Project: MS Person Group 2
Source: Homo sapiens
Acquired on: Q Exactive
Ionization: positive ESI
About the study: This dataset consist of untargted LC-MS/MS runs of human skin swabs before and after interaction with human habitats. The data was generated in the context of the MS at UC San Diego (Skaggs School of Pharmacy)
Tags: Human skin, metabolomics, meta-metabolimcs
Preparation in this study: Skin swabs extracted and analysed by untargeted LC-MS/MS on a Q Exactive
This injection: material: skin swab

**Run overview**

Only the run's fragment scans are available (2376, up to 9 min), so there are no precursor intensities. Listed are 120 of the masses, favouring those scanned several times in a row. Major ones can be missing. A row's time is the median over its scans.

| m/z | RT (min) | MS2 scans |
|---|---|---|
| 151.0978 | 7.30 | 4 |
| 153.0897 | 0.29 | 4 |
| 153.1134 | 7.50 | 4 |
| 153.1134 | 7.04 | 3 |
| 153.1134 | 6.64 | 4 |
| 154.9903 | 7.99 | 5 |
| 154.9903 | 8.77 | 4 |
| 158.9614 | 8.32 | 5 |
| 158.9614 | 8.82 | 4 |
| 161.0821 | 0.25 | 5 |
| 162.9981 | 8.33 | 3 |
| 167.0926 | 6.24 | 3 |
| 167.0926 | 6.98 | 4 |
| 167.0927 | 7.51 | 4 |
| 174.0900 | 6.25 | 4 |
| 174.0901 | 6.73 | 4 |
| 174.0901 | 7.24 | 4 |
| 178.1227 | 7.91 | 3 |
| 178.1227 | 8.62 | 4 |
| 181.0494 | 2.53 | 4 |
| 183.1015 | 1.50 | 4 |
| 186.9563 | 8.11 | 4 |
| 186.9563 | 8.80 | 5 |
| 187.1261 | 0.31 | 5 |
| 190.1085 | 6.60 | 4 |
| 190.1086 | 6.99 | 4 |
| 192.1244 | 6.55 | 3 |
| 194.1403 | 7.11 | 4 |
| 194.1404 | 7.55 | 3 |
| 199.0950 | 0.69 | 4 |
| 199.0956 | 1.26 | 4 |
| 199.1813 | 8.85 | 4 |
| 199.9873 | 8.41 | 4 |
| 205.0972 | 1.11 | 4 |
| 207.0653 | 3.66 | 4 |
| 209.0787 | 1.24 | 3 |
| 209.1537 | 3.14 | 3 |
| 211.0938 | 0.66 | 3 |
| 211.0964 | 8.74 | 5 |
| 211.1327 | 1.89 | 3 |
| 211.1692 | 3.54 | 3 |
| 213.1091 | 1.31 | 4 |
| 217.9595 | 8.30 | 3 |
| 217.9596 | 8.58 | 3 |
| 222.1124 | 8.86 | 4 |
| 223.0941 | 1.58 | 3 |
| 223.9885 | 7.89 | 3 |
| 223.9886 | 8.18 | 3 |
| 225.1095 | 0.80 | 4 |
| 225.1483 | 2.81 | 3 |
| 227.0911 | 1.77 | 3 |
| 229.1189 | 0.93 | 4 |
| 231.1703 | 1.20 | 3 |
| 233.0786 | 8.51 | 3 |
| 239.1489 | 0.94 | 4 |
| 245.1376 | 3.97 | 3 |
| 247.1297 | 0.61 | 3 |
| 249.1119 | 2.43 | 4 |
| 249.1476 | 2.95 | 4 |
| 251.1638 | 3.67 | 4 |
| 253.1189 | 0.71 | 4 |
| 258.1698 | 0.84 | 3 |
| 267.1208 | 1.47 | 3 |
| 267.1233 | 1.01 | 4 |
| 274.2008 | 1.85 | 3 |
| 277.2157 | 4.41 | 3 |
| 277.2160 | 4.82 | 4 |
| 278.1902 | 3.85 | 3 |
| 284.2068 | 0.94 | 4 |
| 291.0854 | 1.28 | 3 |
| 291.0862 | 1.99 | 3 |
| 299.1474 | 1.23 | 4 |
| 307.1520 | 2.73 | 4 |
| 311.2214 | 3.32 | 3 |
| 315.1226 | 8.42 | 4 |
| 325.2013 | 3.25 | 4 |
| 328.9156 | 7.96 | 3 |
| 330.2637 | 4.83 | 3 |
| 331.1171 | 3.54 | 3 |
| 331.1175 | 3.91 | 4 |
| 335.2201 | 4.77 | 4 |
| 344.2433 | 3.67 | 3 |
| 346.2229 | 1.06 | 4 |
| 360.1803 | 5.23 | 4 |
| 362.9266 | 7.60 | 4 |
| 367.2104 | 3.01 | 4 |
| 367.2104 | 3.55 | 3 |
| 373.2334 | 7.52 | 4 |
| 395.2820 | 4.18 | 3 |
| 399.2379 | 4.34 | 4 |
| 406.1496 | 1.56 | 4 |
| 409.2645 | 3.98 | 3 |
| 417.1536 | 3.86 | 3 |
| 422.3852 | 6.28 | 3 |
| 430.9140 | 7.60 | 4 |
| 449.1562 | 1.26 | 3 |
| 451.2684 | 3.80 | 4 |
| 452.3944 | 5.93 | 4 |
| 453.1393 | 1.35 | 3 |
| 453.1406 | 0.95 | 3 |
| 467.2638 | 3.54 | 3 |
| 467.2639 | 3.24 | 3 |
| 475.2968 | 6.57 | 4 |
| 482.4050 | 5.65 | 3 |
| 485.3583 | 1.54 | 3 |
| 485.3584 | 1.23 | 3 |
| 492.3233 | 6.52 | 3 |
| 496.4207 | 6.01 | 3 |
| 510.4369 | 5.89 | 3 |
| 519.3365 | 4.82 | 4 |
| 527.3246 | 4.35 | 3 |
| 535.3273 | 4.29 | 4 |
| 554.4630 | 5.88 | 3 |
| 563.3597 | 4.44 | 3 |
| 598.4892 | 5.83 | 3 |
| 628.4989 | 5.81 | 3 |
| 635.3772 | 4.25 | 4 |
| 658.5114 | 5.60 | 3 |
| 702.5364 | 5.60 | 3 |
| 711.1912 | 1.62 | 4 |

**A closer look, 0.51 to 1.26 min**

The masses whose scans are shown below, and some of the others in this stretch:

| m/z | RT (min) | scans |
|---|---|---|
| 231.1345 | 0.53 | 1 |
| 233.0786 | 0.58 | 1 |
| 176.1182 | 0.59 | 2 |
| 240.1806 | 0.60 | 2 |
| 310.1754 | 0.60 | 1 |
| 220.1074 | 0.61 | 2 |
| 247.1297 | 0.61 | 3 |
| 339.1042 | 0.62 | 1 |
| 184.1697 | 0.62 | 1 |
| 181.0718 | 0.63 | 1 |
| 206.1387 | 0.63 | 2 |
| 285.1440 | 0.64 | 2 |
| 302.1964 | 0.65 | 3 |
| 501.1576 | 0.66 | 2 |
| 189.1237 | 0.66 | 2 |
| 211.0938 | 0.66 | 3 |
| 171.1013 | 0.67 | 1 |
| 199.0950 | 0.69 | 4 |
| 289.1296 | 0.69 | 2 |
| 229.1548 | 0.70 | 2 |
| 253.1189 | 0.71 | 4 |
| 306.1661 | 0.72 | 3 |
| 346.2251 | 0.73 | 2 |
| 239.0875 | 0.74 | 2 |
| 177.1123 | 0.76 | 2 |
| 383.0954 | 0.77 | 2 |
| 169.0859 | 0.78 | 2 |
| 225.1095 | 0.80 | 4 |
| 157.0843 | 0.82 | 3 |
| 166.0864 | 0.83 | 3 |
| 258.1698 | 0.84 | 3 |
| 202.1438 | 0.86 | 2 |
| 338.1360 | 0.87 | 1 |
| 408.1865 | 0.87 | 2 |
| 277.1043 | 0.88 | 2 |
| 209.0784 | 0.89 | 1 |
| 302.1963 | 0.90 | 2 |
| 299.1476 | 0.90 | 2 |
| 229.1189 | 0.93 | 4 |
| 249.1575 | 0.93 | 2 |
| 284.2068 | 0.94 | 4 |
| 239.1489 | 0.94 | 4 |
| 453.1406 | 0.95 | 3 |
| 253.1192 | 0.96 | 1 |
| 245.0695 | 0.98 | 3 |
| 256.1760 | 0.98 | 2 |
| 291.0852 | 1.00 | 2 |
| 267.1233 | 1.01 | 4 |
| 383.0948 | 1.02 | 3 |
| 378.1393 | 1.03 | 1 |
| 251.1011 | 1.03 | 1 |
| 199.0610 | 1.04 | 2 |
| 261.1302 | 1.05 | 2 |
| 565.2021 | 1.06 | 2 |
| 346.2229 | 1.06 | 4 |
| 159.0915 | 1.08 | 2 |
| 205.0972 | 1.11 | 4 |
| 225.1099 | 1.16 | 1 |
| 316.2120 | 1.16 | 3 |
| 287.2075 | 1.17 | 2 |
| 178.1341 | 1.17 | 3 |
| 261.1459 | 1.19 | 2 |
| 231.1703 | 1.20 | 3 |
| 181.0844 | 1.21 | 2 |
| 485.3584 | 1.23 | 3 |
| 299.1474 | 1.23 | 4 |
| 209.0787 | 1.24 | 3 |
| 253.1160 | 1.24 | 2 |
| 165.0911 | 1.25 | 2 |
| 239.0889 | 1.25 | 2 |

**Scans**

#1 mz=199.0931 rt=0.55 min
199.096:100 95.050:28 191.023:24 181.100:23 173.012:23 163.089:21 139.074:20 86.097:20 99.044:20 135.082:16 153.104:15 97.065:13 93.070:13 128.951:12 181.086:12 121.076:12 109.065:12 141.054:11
Formula: undetermined. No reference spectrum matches.

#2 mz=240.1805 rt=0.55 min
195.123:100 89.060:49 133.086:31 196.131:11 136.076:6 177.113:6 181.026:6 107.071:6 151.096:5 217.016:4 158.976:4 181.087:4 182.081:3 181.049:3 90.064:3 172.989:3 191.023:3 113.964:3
Likely 3,6,9,12-Tetraoxatetradecan-1-ol, CCOCCOCCOCCOCCO (C10H22O5, [M+NH4]+). Class: Organooxygen compounds.
Structure candidates for C10H22O5 [M+NH4]+, most likely first: 3,6,9,12-Tetraoxatetradecan-1-ol, CCOCCOCCOCCOCCO, p=71% | something else, p=29%
Annotated peaks: 195.123 = C8H19O5+ | 177.113 = C8H17O4+ | 151.096 = C6H15O4+ from *OCCOCCOCCO | 107.071 = C4H11O3+ from *OCCOCCO | 89.060 = C4H9O2+

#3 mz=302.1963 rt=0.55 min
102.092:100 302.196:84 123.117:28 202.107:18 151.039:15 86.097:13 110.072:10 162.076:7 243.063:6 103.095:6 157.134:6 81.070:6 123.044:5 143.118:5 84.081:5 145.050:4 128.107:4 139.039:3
Ion formula probably C15H28NO5+.
Structure candidates for C15H27NO5 [M+H]+, most likely first: CC1(C)CC(O)CC(C)(C)N1CCOC(=O)CCC(=O)O, p=41% | CC1(C)CC(OC(=O)CCC(=O)O)CC(C)(C)N1CCO, p=8% | something else, p=51%
Annotated peaks: 302.196 = C15H28NO5+ (precursor) | 202.107 = C9H16NO4+ | 162.076 = C6H12NO4+ | 151.039 = C8H7O3+ | 123.117 = C9H15+ | 123.044 = C7H7O2+ | 102.092 = C5H12NO+ | 86.097 = C5H12N+ | 84.081 = C5H10N+ | 81.070 = C6H9+

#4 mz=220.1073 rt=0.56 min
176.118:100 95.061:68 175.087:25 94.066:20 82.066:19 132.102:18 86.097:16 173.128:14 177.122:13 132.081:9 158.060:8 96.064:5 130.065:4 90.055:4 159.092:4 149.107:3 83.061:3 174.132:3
C11H14N3O2+; most likely C11H13N3O2 as [M+H]+. No structure assigned.
Annotated peaks: 176.118 = C10H14N3+ | 175.087 = C10H11N2O+ | 158.060 = C10H8NO+ | 132.081 = C9H10N+ | 95.061 = C5H7N2+ | 94.066 = C6H8N+ | 82.066 = C5H8N+

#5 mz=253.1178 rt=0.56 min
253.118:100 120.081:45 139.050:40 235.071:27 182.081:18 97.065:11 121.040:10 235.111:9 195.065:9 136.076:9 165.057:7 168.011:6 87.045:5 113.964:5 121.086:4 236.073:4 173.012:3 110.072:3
C12H17N2O4+; most likely C12H16N2O4 as [M+H]+. No structure assigned. This scan alone may not settle the call.
Annotated peaks: 253.118 = C12H17N2O4+ (precursor) | 195.065 = C10H11O4+ | 182.081 = C9H12NO3+ | 165.057 = C12H7N+• | 139.050 = C6H7N2O2+ | 136.076 = C8H10NO+ | 121.040 = C6H5N2O+ | 120.081 = C8H10N+ | 97.065 = C6H9O+ | 87.045 = C4H7O2+

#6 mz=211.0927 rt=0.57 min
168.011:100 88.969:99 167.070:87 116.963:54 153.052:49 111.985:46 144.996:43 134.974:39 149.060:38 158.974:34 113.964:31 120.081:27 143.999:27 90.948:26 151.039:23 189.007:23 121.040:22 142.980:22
Formula: undetermined. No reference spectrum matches.

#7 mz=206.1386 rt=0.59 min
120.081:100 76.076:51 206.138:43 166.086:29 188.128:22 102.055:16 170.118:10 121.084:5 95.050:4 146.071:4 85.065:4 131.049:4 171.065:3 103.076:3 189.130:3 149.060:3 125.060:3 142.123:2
Likely Dexpanthenol, CC(C)(CO)C(O)C(=O)NCCCO (C9H19NO4, [M+H]+).
Structure candidates for C9H19NO4 [M+H]+, most likely first: Dexpanthenol, CC(C)(CO)C(O)C(=O)NCCCO, p=74% | something else, p=26%
Annotated peaks: 206.138 = C9H20NO4+ (precursor) | 188.128 = C9H18NO3+ | 170.118 = C9H16NO2+ | 120.081 = C8H10N+ | 102.055 = C4H8NO2+ from *C(=O)NCCCO | 95.050 = C6H7O+ | 76.076 = C3H10NO+

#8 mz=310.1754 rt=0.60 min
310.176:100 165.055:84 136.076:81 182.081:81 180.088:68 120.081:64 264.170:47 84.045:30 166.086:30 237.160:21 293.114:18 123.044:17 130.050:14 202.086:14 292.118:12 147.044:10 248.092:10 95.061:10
C15H24N3O4+; most likely C15H23N3O4 as [M+H]+. No structure assigned.
Structure candidates for C15H23N3O4 [M+H]+, most likely first: H-Lys-Tyr-OH, NCCCCC(N)C(=O)NC(Cc1ccc(O)cc1)C(=O)O, p=14% | tyrosyllysine, NCCCCC(NC(=O)C(N)Cc1ccc(O)cc1)C(=O)O, p=3% | something else, p=83%
Annotated peaks: 310.176 = C15H24N3O4+ (precursor) | 264.170 = C14H22N3O2+ | 237.160 = C13H21N2O2+ | 202.086 = C12H12NO2+ | 182.081 = C9H12NO3+ | 166.086 = C9H12NO2+ | 165.055 = C9H9O3+ | 147.044 = C9H7O2+ | 136.076 = C8H10NO+ | 130.050 = C5H8NO3+ | 123.044 = C7H7O2+ | 120.081 = C8H10N+ | 95.061 = C5H7N2+ | 84.045 = C4H6NO+

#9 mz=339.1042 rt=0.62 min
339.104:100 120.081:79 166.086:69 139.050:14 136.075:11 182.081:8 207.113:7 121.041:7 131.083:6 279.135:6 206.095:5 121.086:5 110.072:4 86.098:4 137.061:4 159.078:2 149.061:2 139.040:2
Small ions: 139.050 C6H7N2O2+, 120.081 C8H10N+. Commonly read as 120.081 (phenylalanine immonium), though other structures fit. Formula: undetermined. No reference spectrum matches.

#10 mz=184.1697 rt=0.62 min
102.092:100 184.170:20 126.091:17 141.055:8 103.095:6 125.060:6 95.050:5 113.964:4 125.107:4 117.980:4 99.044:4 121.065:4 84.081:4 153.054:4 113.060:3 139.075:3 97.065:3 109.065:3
C11H22NO+; most likely C11H21NO as [M+H]+. No structure assigned.
Annotated peaks: 184.170 = C11H22NO+ (precursor) | 126.091 = C7H12NO+ | 102.092 = C5H12NO+ | 95.050 = C6H7O+

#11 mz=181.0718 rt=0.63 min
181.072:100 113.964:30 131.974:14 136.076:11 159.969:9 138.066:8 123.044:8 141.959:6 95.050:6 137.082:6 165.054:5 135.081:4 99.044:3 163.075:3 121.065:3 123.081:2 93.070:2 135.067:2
Ion formula probably C7H9N4O2+.

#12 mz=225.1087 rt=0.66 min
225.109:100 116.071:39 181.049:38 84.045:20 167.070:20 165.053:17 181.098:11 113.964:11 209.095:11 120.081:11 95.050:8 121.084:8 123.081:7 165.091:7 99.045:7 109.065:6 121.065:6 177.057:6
Small ions: 116.071 C5H10NO2+, 99.045 C5H7O2+. Formula: undetermined. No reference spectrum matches.

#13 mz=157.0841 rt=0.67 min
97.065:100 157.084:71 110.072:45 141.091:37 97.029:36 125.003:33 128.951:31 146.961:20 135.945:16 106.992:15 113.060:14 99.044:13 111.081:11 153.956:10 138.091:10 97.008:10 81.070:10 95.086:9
Ion formula probably C6H14NaO3+. The call may need more than this one scan.

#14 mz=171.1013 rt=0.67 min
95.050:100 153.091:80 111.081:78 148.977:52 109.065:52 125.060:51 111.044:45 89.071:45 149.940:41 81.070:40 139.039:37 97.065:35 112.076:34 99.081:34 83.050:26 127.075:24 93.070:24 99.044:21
Neutral losses: H2O to 153.091, C2H6O to 125.060, C2H4O2 to 111.081. Small ions: 127.075 C7H11O2+, 125.060 C7H9O2+, 112.076 C6H10NO+, 111.081 C7H11O+, 111.044 C6H7O2+, 109.065 C7H9O+, 99.081 C6H11O+, 99.044 C5H7O2+, 97.065 C6H9O+, 95.050 C6H7O+, 93.070 C7H9+, 83.050 C5H7O+, 81.070 C6H9+. Formula: undetermined. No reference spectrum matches.

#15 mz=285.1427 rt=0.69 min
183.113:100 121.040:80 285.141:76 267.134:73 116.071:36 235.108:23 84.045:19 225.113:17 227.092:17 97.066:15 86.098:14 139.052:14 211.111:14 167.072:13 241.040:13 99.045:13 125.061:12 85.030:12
Small ions: 116.071 C5H10NO2+, 84.045 C4H6NO+. Commonly read as 84.045 (glutamate or glutamine fragment), though other structures fit. Formula: undetermined. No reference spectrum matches.

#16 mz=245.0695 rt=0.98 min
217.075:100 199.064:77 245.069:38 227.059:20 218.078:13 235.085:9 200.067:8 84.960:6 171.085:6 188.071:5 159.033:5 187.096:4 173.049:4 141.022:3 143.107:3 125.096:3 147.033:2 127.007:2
Reads as metal adduct ion.

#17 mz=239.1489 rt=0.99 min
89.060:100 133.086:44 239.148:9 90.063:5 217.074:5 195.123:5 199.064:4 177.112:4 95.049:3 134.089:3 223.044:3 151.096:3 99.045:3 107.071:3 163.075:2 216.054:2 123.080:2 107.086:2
Likely pentaethylene glycol, OCCOCCOCCOCCOCCO (C10H22O6, [M+H]+).
Structure candidates for C10H22O6 [M+H]+, most likely first: pentaethylene glycol, OCCOCCOCCOCCOCCO, p=86% | something else, p=14%
Annotated peaks: 239.148 = C10H23O6+ (precursor) | 195.123 = C8H19O5+ | 133.086 = C6H13O3+ from *CCOCCOCCO | 89.060 = C4H9O2+ from *CCOCCO

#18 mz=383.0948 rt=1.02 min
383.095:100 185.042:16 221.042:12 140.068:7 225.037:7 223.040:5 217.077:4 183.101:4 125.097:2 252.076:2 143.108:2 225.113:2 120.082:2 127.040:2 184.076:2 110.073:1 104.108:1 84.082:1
Neutral losses: C6H10O5 to 221.042. Formula: undetermined. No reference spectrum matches.

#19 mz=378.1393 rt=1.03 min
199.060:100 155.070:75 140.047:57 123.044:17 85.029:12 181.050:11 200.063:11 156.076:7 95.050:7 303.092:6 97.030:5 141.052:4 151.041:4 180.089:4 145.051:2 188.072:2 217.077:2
[M+NH4]+ of C15H20O10: Glucosyringic acid, COc1cc(C(=O)O)cc(OC)c1OC1OC(CO)C(O)C(O)C1O, or an isomer much like it. Class: Tannins.
Structure candidates for C15H20O10 [M+NH4]+, most likely first: Glucosyringic acid, COc1cc(C(=O)O)cc(OC)c1OC1OC(CO)C(O)C(O)C1O, p=40% | Benzoic acid + 1O, 2MeO, O-Hex, COc1cc(C(=O)OC2OC(CO)C(O)C(O)C2O)cc(OC)c1O, p=12% | something else, p=48%
Annotated peaks: 199.060 = C9H11O5+ | 181.050 = C9H9O4+ | 155.070 = C8H11O3+ | 140.047 = C7H8O3+• | 123.044 = C7H7O2+ | 95.050 = C6H7O+ | 85.029 = C4H5O2+

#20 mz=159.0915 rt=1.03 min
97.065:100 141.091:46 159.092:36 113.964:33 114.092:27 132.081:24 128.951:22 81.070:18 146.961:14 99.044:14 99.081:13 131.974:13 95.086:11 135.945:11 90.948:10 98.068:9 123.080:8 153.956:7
The ion is C10H11N2+. This scan alone may not settle the call. Much of the strong signal is not assigned to this ion.

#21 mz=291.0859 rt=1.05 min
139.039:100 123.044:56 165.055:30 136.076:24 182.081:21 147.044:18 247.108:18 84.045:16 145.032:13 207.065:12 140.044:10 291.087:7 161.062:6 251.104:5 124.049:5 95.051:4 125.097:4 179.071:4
[M+H]+ of C15H14O6; best candidate, uncertain: epicatechin, Oc1cc(O)c2c(c1)OC(c1ccc(O)c(O)c1)C(O)C2.
Structure candidates for C15H14O6 [M+H]+, most likely first: epicatechin, Oc1cc(O)c2c(c1)OC(c1ccc(O)c(O)c1)C(O)C2, p=60% | Oc1cc(O)c(CC2OC2c2ccc(O)c(O)c2)c(O)c1, p=3% | 2-(2,3-dihydroxyphenyl)-3,4-dihydro-2H-chromene-3,5,7-triol, Oc1cc(O)c2c(c1)OC(c1cccc(O)c1O)C(O)C2, p=3% | something else, p=34%
Annotated peaks: 291.087 = C15H15O6+ (precursor) | 207.065 = C11H11O4+ | 179.071 = C10H11O3+ | 165.055 = C9H9O3+ | 147.044 = C9H7O2+ | 139.039 = C7H7O3+ | 123.044 = C7H7O2+

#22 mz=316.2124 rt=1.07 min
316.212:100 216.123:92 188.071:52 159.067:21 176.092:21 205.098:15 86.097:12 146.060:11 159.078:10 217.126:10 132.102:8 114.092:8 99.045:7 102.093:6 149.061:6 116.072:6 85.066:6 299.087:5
Ion formula probably C16H30NO5+. This scan alone may not settle the call.
Structure candidates for C16H29NO5 [M+H]+, most likely first: COC(=O)CCC(=O)OCCN1C(C)(C)CC(O)CC1(C)C, p=26% | something else, p=74%
Annotated peaks: 316.212 = C16H30NO5+ (precursor) | 216.123 = C10H18NO4+ | 176.092 = C7H14NO4+ | 146.060 = C9H8NO+ | 132.102 = C6H14NO2+ | 114.092 = C6H12NO+ | 86.097 = C5H12N+

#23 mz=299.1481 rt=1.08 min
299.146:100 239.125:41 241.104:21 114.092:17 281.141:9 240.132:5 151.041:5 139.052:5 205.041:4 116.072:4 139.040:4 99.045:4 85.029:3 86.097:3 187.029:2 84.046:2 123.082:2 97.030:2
Small ions: 114.092 C6H12NO+, 86.097 C5H12N+. Formula: undetermined. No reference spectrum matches.

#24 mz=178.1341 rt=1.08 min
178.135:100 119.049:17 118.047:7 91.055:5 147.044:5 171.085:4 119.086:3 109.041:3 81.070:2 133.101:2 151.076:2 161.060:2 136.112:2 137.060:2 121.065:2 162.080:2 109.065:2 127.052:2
Ion formula probably C10H16N3+. The call may need more than this one scan.

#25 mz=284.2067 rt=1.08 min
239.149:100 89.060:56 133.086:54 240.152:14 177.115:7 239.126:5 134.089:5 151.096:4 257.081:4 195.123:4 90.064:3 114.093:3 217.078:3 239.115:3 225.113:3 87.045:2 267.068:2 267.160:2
C12H30NO6+; most likely C12H26O6 as [M+NH4]+. No structure assigned. This scan alone may not settle the call.
Annotated peaks: 239.149 = C10H23O6+ | 151.096 = C6H15O4+ | 133.086 = C6H13O3+ | 89.060 = C4H9O2+

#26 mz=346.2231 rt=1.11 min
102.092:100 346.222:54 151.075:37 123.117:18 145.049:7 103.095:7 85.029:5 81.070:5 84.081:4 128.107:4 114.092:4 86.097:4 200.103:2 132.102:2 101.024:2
C17H32NO6+; most likely C17H31NO6 as [M+H]+. No structure assigned. This scan alone may not settle the call.
Structure candidates for C17H31NO6 [M+H]+, most likely first: CC1(C)CC(OC(=O)CCC(=O)OCCO)CC(C)(C)N1CCO (in silico), p=13% | CC1(C)CC(OCCOC(=O)CCC(=O)O)CC(C)(C)N1CCO (in silico), p=4% | something else, p=83%
Annotated peaks: 346.222 = C17H32NO6+ (precursor) | 151.075 = C9H11O2+ | 145.049 = C6H9O4+ | 128.107 = C7H14NO+ | 123.117 = C9H15+ | 102.092 = C5H12NO+ | 85.029 = C4H5O2+ | 84.081 = C5H10N+ | 81.070 = C6H9+

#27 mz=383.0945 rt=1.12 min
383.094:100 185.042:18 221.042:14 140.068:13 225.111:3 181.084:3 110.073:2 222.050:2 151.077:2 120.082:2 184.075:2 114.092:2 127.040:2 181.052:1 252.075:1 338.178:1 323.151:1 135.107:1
Comes out with scan 19, and together they fit one molecule, C15H20O10, as [M+NH4]+ there and [M+Na]+ here. The ion is then C15H20NaO10+.
Structure candidates for C15H20O10 [M+Na]+, most likely first: Benzoic acid + 1O, 2MeO, O-Hex, COc1cc(C(=O)OC2OC(CO)C(O)C(O)C2O)cc(OC)c1O, p=11% | Glucosyringic acid, COc1cc(C(=O)O)cc(OC)c1OC1OC(CO)C(O)C(O)C1O, p=10% | COc1cc(C(=O)OC2OC(CO)C(O)C(O)C2O)cc(O)c1OC, p=6% | something else, p=73%
Annotated peaks: 383.094 = C15H20NaO10+ (precursor) | 222.050 = C9H11NaO5+• | 221.042 = C9H10NaO5+ | 185.042 = C6H10NaO5+ | 181.084 = C8H14NaO3+ | 127.040 = C6H7O3+

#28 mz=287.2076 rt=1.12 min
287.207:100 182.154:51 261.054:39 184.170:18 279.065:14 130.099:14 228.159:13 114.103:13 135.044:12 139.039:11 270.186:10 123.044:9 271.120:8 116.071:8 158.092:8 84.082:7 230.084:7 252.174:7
Small ions: 158.092 C6H12N3O2+, 116.071 C5H10NO2+. Formula: undetermined. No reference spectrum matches.

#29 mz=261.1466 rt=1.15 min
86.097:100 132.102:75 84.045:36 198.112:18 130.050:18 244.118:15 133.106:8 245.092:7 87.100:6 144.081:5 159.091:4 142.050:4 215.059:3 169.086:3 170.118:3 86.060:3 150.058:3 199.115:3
Small ions: 86.097 C5H12N+, 84.045 C4H6NO+. Commonly read as 86.097 (leucine or isoleucine immonium), 84.045 (glutamate or glutamine fragment), though other structures fit. Formula: undetermined. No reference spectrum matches.

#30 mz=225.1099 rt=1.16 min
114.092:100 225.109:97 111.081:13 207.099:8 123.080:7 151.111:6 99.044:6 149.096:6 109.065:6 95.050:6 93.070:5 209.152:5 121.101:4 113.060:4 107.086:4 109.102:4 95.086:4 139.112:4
Ion formula probably C10H18NaO4+.

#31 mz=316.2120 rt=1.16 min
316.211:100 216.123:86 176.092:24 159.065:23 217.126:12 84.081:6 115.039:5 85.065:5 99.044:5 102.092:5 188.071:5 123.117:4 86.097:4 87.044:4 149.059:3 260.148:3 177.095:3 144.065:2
[M+H]+ of C16H29NO5; best candidate, uncertain: COC(=O)CCC(=O)OCCN1C(C)(C)CC(O)CC1(C)C.
Structure candidates for C16H29NO5 [M+H]+, most likely first: COC(=O)CCC(=O)OCCN1C(C)(C)CC(O)CC1(C)C, p=64% | C=C(CC(=O)OC)OOCCN1C(C)(C)CC(O)CC1(C)C, p=6% | COC(=O)CCC(=O)OCCN1C(C)(C)CCC(O)C1(C)C, p=3% | something else, p=27%
Annotated peaks: 316.211 = C16H30NO5+ (precursor) | 216.123 = C10H18NO4+ | 176.092 = C7H14NO4+ | 159.065 = C7H11O4+ | 123.117 = C9H15+ | 115.039 = C5H7O3+ | 102.092 = C5H12NO+ | 99.044 = C5H7O2+ | 87.044 = C4H7O2+ | 86.097 = C5H12N+ | 85.065 = C5H9O+ | 84.081 = C5H10N+

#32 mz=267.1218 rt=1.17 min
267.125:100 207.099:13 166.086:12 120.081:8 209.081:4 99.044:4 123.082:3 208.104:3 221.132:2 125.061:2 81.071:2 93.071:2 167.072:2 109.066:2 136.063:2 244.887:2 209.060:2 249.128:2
Small ions: 120.081 C8H10N+, 99.044 C5H7O2+. Commonly read as 120.081 (phenylalanine immonium), though other structures fit. Formula: undetermined. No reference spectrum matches.

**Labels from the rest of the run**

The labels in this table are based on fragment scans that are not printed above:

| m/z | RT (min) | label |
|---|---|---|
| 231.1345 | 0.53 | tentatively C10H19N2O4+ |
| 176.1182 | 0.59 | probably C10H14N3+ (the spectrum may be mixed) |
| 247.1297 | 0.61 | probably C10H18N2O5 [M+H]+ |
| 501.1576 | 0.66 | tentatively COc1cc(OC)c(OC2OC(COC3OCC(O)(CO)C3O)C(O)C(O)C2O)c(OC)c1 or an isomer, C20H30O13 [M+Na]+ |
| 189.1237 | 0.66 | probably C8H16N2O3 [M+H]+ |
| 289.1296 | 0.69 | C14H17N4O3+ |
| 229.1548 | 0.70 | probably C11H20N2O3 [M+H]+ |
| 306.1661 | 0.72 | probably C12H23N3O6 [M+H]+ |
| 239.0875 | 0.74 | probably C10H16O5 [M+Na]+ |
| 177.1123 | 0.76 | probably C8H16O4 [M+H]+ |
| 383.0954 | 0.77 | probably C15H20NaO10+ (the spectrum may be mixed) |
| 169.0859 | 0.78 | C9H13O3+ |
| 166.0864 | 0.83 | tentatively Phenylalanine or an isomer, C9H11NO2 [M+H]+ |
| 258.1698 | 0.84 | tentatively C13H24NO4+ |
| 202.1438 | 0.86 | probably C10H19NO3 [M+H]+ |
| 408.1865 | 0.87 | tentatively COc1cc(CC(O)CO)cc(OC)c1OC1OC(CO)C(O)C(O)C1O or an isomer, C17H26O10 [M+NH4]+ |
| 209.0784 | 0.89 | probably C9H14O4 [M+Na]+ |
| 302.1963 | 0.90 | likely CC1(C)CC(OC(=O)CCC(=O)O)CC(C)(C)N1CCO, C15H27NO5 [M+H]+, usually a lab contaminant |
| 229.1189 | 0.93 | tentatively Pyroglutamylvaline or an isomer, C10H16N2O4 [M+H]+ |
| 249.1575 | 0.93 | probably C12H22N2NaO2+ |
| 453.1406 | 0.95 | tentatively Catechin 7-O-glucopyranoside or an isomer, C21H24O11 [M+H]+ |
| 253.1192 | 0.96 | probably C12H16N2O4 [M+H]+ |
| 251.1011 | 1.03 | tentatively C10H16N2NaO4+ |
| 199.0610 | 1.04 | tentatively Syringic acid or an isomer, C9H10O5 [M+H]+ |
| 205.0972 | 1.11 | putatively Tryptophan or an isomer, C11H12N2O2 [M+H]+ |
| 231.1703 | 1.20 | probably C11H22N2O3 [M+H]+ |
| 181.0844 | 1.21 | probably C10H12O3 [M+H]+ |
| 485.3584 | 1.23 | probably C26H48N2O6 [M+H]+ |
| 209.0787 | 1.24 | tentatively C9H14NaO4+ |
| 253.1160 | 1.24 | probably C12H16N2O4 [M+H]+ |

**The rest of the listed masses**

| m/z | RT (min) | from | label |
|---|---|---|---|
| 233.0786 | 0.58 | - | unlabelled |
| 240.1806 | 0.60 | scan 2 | likely 3,6,9,12-Tetraoxatetradecan-1-ol, C10H22O5 [M+NH4]+, usually a lab contaminant |
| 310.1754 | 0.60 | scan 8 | probably C15H23N3O4 [M+H]+ |
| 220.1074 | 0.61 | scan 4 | probably C11H13N3O2 [M+H]+ |
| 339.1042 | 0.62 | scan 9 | unlabelled |
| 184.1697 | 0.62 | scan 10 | probably C11H21NO [M+H]+ |
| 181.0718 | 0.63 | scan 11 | tentatively C7H9N4O2+ |
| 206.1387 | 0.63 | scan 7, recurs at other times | likely Dexpanthenol, C9H19NO4 [M+H]+ (perhaps background, or a peak's tail) |
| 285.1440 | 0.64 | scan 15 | unlabelled |
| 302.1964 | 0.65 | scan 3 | tentatively C15H28NO5+ |
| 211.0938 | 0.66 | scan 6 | unlabelled |
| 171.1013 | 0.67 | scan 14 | unlabelled |
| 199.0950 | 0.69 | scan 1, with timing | probably [M+Na]+ of the molecule that gives 177.1123 (C8H16O4) |
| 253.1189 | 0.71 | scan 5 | probably C12H16N2O4 [M+H]+ |
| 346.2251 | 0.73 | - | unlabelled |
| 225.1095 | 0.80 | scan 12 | unlabelled |
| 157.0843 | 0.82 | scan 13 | tentatively C6H14NaO3+ |
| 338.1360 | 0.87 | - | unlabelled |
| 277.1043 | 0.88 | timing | probably [M+K]+ of the molecule that gives 239.1489 (likely pentaethylene glycol), usually a lab contaminant |
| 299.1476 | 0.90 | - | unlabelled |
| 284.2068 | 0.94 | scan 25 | probably C12H26O6 [M+NH4]+ |
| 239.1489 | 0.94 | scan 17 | likely pentaethylene glycol, C10H22O6 [M+H]+, usually a lab contaminant |
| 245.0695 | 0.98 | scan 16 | probably a metal adduct ion |
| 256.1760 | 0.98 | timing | probably [M+NH4]+ of the molecule that gives 239.1489 (likely pentaethylene glycol), usually a lab contaminant |
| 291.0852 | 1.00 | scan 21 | tentatively epicatechin, C15H14O6 [M+H]+ |
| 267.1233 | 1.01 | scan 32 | unlabelled |
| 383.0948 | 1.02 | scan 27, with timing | probably [M+Na]+ of the molecule that gives 378.1393 (Glucosyringic acid or an isomer) |
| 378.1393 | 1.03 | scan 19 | Glucosyringic acid or an isomer, C15H20O10 [M+NH4]+ |
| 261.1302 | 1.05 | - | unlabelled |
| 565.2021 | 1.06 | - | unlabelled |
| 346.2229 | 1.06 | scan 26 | probably C17H31NO6 [M+H]+ |
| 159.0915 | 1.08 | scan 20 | probably C10H11N2+ (the spectrum may be mixed) |
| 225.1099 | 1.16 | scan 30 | tentatively C10H18NaO4+ |
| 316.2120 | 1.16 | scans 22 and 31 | tentatively COC(=O)CCC(=O)OCCN1C(C)(C)CC(O)CC1(C)C, C16H29NO5 [M+H]+, usually a lab contaminant |
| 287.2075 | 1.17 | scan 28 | unlabelled |
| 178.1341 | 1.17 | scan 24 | tentatively C10H16N3+ |
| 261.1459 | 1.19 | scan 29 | unlabelled |
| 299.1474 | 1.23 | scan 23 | unlabelled |
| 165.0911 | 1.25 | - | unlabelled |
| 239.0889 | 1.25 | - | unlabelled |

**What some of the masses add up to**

- At 0.76 min, 2 masses probably come from one molecule, C8H16O4: 177.1123 [M+H]+ and 199.0950 [M+Na]+.
- At 0.94 min, 3 masses probably come from one molecule, likely pentaethylene glycol (C10H22O6), usually a lab contaminant: 239.1489 [M+H]+, 256.1760 [M+NH4]+ and 277.1043 [M+K]+.
- At 1.03 min, 2 masses probably come from one molecule, Glucosyringic acid or an isomer (C15H20O10): 378.1393 [M+NH4]+ and 383.0948 [M+Na]+.